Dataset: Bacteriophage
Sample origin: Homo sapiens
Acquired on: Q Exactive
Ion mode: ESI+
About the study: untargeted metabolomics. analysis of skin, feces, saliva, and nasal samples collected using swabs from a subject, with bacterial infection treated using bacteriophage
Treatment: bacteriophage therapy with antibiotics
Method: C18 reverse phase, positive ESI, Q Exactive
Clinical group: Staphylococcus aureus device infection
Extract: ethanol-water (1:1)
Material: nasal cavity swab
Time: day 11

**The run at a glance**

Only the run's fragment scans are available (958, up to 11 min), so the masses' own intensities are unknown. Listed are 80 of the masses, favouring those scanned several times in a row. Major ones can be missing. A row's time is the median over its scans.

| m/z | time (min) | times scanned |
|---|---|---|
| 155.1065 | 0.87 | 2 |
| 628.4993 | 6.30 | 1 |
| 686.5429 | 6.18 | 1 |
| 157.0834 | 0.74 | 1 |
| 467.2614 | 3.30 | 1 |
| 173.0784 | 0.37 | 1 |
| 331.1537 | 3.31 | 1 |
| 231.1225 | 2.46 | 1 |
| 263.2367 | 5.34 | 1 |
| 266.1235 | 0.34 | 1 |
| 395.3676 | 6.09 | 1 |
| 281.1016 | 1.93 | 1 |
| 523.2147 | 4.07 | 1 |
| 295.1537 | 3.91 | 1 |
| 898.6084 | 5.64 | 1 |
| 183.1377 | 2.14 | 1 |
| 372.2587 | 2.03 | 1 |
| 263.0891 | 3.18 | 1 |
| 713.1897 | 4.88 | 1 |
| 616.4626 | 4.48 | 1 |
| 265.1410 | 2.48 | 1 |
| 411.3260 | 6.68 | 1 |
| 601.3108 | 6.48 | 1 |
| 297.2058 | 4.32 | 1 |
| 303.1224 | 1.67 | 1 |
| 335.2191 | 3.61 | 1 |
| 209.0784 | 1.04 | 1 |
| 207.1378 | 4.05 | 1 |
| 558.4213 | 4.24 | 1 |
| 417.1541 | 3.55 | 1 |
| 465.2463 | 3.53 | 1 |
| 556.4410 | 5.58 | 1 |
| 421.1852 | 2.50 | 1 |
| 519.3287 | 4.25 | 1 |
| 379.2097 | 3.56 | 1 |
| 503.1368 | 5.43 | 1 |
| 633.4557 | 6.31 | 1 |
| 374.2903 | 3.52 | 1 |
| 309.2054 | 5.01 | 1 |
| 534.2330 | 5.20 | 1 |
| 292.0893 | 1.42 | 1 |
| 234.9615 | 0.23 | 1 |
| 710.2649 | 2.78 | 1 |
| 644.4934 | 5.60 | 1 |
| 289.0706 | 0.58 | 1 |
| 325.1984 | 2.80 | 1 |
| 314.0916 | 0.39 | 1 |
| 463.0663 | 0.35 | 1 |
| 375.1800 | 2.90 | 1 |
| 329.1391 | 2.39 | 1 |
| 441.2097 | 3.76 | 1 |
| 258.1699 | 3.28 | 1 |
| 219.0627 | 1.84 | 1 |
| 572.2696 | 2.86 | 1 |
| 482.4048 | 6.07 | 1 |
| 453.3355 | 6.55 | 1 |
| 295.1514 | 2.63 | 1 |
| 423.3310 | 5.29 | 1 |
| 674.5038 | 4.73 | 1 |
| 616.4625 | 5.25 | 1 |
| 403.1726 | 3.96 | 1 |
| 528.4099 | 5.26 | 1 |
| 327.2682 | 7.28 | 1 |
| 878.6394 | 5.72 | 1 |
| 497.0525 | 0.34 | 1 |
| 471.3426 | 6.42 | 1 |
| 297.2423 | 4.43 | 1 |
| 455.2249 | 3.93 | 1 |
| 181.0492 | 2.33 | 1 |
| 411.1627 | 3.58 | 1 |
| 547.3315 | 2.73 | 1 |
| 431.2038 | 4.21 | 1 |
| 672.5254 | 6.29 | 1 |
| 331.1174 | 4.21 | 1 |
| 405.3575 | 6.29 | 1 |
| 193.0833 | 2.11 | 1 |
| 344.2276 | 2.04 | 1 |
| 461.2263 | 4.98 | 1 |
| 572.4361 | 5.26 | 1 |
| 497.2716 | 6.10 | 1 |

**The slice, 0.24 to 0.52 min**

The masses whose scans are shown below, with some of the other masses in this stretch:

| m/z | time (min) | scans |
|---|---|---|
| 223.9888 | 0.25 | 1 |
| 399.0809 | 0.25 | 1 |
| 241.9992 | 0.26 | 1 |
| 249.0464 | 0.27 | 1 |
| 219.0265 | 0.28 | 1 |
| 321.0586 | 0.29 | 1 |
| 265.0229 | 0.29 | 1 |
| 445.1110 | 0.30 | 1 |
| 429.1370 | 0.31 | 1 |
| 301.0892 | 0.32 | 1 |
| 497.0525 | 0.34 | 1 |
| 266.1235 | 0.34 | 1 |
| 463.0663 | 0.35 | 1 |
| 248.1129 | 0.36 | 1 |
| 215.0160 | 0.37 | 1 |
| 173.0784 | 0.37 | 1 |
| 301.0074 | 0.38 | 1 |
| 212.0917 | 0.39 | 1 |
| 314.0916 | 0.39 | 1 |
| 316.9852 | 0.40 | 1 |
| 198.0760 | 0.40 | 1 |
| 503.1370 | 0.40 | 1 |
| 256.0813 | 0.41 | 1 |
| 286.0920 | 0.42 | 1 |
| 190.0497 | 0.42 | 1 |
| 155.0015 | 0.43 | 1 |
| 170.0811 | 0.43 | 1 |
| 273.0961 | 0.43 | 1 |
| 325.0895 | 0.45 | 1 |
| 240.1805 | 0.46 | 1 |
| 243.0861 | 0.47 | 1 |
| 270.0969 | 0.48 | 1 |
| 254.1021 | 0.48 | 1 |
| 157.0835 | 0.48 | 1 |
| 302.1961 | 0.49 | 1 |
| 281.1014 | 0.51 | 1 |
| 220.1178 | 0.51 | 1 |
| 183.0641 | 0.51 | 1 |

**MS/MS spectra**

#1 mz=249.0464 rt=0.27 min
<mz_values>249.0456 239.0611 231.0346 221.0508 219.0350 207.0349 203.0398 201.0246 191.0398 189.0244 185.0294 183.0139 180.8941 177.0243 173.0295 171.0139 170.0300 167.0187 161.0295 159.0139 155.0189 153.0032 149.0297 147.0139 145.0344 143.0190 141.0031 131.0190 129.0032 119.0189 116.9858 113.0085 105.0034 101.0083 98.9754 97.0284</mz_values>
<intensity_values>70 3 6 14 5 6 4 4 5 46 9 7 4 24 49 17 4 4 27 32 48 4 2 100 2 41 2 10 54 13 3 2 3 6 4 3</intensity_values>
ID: Mass differences fit CO to 221.0508, C2H4O2 to 189.0244.

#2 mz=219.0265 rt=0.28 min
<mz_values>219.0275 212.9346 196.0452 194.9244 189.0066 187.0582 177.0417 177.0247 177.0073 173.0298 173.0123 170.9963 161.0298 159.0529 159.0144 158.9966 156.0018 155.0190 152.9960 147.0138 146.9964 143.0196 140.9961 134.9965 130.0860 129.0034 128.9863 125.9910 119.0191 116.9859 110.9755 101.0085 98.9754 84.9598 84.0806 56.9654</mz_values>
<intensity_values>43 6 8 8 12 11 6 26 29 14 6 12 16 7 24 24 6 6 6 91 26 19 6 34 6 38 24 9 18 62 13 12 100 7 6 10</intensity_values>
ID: No confident match or formula.

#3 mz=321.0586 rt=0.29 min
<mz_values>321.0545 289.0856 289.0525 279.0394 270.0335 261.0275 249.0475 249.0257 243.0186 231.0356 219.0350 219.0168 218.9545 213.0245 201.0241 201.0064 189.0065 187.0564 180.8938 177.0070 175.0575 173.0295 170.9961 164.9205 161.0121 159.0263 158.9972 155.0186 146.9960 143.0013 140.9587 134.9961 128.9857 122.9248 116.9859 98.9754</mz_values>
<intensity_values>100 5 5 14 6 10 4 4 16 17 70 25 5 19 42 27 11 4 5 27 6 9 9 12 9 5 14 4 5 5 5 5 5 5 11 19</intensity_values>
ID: Reads as metal adduct ion. Confidence 0.59.

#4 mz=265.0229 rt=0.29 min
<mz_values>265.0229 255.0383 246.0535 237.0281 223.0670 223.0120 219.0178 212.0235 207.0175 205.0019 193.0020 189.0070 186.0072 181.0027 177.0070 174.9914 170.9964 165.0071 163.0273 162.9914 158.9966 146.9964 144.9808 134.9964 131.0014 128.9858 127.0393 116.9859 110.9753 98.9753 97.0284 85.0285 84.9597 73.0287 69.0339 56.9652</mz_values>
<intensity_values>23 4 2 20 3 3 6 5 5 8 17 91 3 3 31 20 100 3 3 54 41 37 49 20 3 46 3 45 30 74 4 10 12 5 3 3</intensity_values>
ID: Likely calcium adduct ion: CaC7H13O8+. Confidence 0.97.

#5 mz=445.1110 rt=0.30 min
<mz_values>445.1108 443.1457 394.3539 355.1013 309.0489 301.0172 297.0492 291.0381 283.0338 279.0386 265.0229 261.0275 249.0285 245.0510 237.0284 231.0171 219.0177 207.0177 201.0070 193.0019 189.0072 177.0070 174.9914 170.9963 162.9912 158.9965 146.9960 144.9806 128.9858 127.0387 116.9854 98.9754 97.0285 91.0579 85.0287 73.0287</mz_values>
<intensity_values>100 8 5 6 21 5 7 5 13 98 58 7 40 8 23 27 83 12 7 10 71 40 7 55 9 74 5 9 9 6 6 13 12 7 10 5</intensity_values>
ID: Reads as metal adduct ion. Confidence 0.57.

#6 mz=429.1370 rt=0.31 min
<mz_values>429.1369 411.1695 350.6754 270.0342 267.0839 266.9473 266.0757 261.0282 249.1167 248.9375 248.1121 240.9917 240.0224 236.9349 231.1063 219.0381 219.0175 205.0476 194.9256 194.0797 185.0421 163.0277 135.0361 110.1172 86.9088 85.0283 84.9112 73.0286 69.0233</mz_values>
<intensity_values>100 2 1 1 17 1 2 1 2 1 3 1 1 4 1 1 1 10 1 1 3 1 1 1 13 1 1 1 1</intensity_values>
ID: Likely formula C17H26O11 ([M+Na]+, ion C17H26NaO11+). This scan alone may not settle the call. Confidence 0.75.
Structure candidates for C17H26O11 [M+Na]+, most likely first:
  COc1cc(C(O)C(O)CO)cc(OC)c1OC1OC(CO)C(O)C(O)C1O: 0.48
  not listed: 0.52
Fragment ions:
  85.0283 = C4H5O2+
  185.0421 = C6H10NaO5+
  205.0476 = C9H10NaO4+
  267.0839 = C11H16NaO6+
  429.1369 = precursor

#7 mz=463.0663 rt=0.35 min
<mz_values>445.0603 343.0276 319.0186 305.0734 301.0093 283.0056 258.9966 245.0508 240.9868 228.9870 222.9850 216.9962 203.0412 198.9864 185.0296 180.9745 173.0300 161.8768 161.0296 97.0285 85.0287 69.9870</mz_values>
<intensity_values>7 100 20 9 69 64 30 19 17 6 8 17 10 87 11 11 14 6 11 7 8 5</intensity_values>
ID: Fragments with one fitting formula: 97.0285 C5H5O2+, 85.0287 C4H5O2+.

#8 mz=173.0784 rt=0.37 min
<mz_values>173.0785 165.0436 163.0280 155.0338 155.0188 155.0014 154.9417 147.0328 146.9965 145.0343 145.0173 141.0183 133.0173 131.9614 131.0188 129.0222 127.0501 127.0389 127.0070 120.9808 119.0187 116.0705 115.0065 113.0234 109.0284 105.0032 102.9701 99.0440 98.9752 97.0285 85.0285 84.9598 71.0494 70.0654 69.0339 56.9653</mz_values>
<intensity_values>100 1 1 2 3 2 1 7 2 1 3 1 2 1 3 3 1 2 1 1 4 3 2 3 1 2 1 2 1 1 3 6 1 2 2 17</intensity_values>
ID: Ion formula probably C6H14NaO4+. This scan alone may not settle the call.

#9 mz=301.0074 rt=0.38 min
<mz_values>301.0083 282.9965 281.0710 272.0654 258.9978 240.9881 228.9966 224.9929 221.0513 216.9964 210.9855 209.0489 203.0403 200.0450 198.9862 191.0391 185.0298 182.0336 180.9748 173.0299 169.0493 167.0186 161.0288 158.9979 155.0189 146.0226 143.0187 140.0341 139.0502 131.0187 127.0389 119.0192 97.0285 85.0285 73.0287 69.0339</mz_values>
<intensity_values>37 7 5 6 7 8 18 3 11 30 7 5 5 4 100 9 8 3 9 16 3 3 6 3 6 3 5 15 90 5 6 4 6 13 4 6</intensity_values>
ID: Mass differences fit SO3 to 221.0513. Fragments with one fitting formula: 97.0285 C5H5O2+, 85.0285 C4H5O2+, 69.0339 C4H5O+.

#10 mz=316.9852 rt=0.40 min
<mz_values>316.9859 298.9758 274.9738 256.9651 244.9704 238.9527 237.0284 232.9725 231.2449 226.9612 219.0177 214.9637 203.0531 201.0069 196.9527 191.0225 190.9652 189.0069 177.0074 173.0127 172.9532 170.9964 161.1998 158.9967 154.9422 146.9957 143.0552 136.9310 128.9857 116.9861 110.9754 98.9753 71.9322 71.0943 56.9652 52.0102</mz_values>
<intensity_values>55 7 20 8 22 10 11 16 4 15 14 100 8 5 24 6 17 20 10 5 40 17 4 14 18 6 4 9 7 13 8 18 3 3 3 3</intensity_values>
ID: Reads as inorganic or metal-containing ion. Confidence 0.80.

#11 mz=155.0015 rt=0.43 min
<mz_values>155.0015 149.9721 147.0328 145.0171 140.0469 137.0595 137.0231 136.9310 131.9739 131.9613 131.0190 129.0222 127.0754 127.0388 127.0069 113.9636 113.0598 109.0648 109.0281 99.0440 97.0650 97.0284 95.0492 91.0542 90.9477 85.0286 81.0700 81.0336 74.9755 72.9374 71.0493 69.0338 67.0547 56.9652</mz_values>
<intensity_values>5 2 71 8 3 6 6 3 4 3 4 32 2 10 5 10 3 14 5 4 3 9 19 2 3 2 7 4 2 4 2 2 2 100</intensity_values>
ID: Likely calcium adduct ion: CaC5H7O3+. Confidence 0.52.

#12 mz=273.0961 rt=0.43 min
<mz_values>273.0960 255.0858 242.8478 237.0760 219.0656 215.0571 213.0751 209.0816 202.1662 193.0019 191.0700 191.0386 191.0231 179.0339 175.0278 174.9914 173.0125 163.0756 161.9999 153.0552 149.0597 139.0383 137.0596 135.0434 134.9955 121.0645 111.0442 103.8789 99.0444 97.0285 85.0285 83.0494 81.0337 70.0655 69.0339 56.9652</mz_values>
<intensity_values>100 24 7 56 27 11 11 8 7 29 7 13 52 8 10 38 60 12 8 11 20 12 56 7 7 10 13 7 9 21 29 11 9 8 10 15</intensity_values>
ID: Likely calcium adduct ion: CaC6H21N2O7+. Confidence 0.55.

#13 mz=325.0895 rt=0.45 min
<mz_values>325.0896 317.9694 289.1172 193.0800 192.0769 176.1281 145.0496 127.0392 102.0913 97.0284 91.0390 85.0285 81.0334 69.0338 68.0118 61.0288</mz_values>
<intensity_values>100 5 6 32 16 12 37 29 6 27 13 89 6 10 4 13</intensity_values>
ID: Fragments with one fitting formula: 145.0496 C6H9O4+, 127.0392 C6H7O3+, 102.0913 C5H12NO+, 97.0284 C5H5O2+, 91.0390 C3H7O3+, 85.0285 C4H5O2+, 81.0334 C5H5O+, 69.0338 C4H5O+, 61.0288 C2H5O2+.

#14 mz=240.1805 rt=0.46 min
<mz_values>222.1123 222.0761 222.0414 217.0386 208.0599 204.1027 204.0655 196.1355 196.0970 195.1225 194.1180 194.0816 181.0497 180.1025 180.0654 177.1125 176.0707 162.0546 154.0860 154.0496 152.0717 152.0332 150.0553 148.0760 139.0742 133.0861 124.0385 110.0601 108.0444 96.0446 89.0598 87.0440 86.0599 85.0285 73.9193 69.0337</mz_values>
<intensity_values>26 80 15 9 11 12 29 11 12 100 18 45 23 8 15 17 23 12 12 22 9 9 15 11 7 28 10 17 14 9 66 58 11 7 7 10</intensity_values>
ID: Ion formula probably C10H26NO5+.

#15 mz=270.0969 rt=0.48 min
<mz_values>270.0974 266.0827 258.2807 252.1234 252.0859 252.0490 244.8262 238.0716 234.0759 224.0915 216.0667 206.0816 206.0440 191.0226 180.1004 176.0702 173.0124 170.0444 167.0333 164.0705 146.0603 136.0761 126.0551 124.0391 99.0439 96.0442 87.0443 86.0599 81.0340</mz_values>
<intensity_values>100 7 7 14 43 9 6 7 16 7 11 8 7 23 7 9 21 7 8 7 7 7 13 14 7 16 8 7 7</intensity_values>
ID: Ion formula probably C12H16NO6+. Confidence 0.84.
Fragment ions:
  81.0340 = C5H5O+
  86.0599 = C4H8NO+
  87.0443 = C4H7O2+
  96.0442 = C5H6NO+
  99.0439 = C5H7O2+
  124.0391 = C6H6NO2+
  126.0551 = C6H8NO2+
  136.0761 = C8H10NO+
  146.0603 = C9H8NO+
  164.0705 = C9H10NO2+
  167.0333 = C8H7O4+
  170.0444 = C7H8NO4+
  176.0702 = C10H10NO2+ (loss of C2H6O4)
  206.0440 = C10H8NO4+
  206.0816 = C11H12NO3+ (loss of CH2O2 + H2O)
  224.0915 = C11H14NO4+ (loss of CH2O2)
  234.0759 = C12H12NO4+ (loss of 2 H2O)
  238.0716 = C11H12NO5+ (loss of CH4O)
  252.0859 = C12H14NO5+ (loss of H2O)
  270.0974 = precursor

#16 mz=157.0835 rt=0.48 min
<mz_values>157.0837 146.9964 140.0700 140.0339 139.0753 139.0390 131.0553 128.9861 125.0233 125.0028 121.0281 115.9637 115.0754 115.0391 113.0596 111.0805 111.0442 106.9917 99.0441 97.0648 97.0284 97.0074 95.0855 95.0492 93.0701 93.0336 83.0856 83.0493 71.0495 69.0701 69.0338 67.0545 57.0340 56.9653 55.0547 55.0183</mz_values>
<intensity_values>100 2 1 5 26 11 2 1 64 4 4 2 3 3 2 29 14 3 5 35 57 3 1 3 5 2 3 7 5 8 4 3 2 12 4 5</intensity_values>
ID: Ion formula probably C6H14NaO3+. The call may need more than this one scan.

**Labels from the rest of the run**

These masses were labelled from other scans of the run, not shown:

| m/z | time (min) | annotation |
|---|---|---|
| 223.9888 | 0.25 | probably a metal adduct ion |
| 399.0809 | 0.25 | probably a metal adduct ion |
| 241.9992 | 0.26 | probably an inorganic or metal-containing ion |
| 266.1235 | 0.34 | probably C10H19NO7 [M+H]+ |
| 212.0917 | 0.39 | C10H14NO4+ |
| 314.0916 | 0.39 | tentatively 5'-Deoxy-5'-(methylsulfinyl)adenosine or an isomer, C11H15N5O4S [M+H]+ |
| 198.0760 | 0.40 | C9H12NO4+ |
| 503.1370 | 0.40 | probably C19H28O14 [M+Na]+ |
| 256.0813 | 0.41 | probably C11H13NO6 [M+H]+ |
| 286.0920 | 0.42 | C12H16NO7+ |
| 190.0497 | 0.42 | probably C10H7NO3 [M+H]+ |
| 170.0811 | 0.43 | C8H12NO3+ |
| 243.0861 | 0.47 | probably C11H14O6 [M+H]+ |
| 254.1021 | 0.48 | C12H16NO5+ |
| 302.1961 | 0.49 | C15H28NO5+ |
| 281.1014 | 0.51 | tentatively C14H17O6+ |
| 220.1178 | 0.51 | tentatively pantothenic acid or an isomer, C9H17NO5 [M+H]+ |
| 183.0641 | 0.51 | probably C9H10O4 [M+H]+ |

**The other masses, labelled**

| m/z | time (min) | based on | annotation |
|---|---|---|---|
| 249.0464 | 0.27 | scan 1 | unlabelled |
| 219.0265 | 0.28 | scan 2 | unlabelled |
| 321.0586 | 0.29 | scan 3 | probably a metal adduct ion |
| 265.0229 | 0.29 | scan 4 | probably a calcium adduct ion |
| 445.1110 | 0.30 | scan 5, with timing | probably [M+K]+ of the molecule that gives 429.1370 (C17H26O11) |
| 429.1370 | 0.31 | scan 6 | probably C17H26O11 [M+Na]+ |
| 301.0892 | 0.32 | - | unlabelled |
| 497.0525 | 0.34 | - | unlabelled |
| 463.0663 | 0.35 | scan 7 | unlabelled |
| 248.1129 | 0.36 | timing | probably [M+H-H2O]+ of the molecule that gives 266.1235 (C10H19NO7) |
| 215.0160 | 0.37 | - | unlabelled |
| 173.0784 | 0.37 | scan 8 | tentatively C6H14NaO4+ |
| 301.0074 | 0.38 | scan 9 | unlabelled |
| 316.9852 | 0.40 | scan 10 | probably an inorganic or metal-containing ion |
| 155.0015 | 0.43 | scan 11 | probably a calcium adduct ion |
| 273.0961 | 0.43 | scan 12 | probably a calcium adduct ion |
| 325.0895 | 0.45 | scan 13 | unlabelled |
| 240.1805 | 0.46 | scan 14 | tentatively C10H26NO5+ |
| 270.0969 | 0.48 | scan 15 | tentatively C12H16NO6+ |
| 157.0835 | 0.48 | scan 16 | tentatively C6H14NaO3+ |

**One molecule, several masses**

- At 0.31 min, 2 masses probably come from one molecule, C17H26O11: 429.1370 [M+Na]+ and 445.1110 [M+K]+.
- At 0.34 min, 2 masses probably come from one molecule, C10H19NO7: 266.1235 [M+H]+ and 248.1129 [M+H-H2O]+.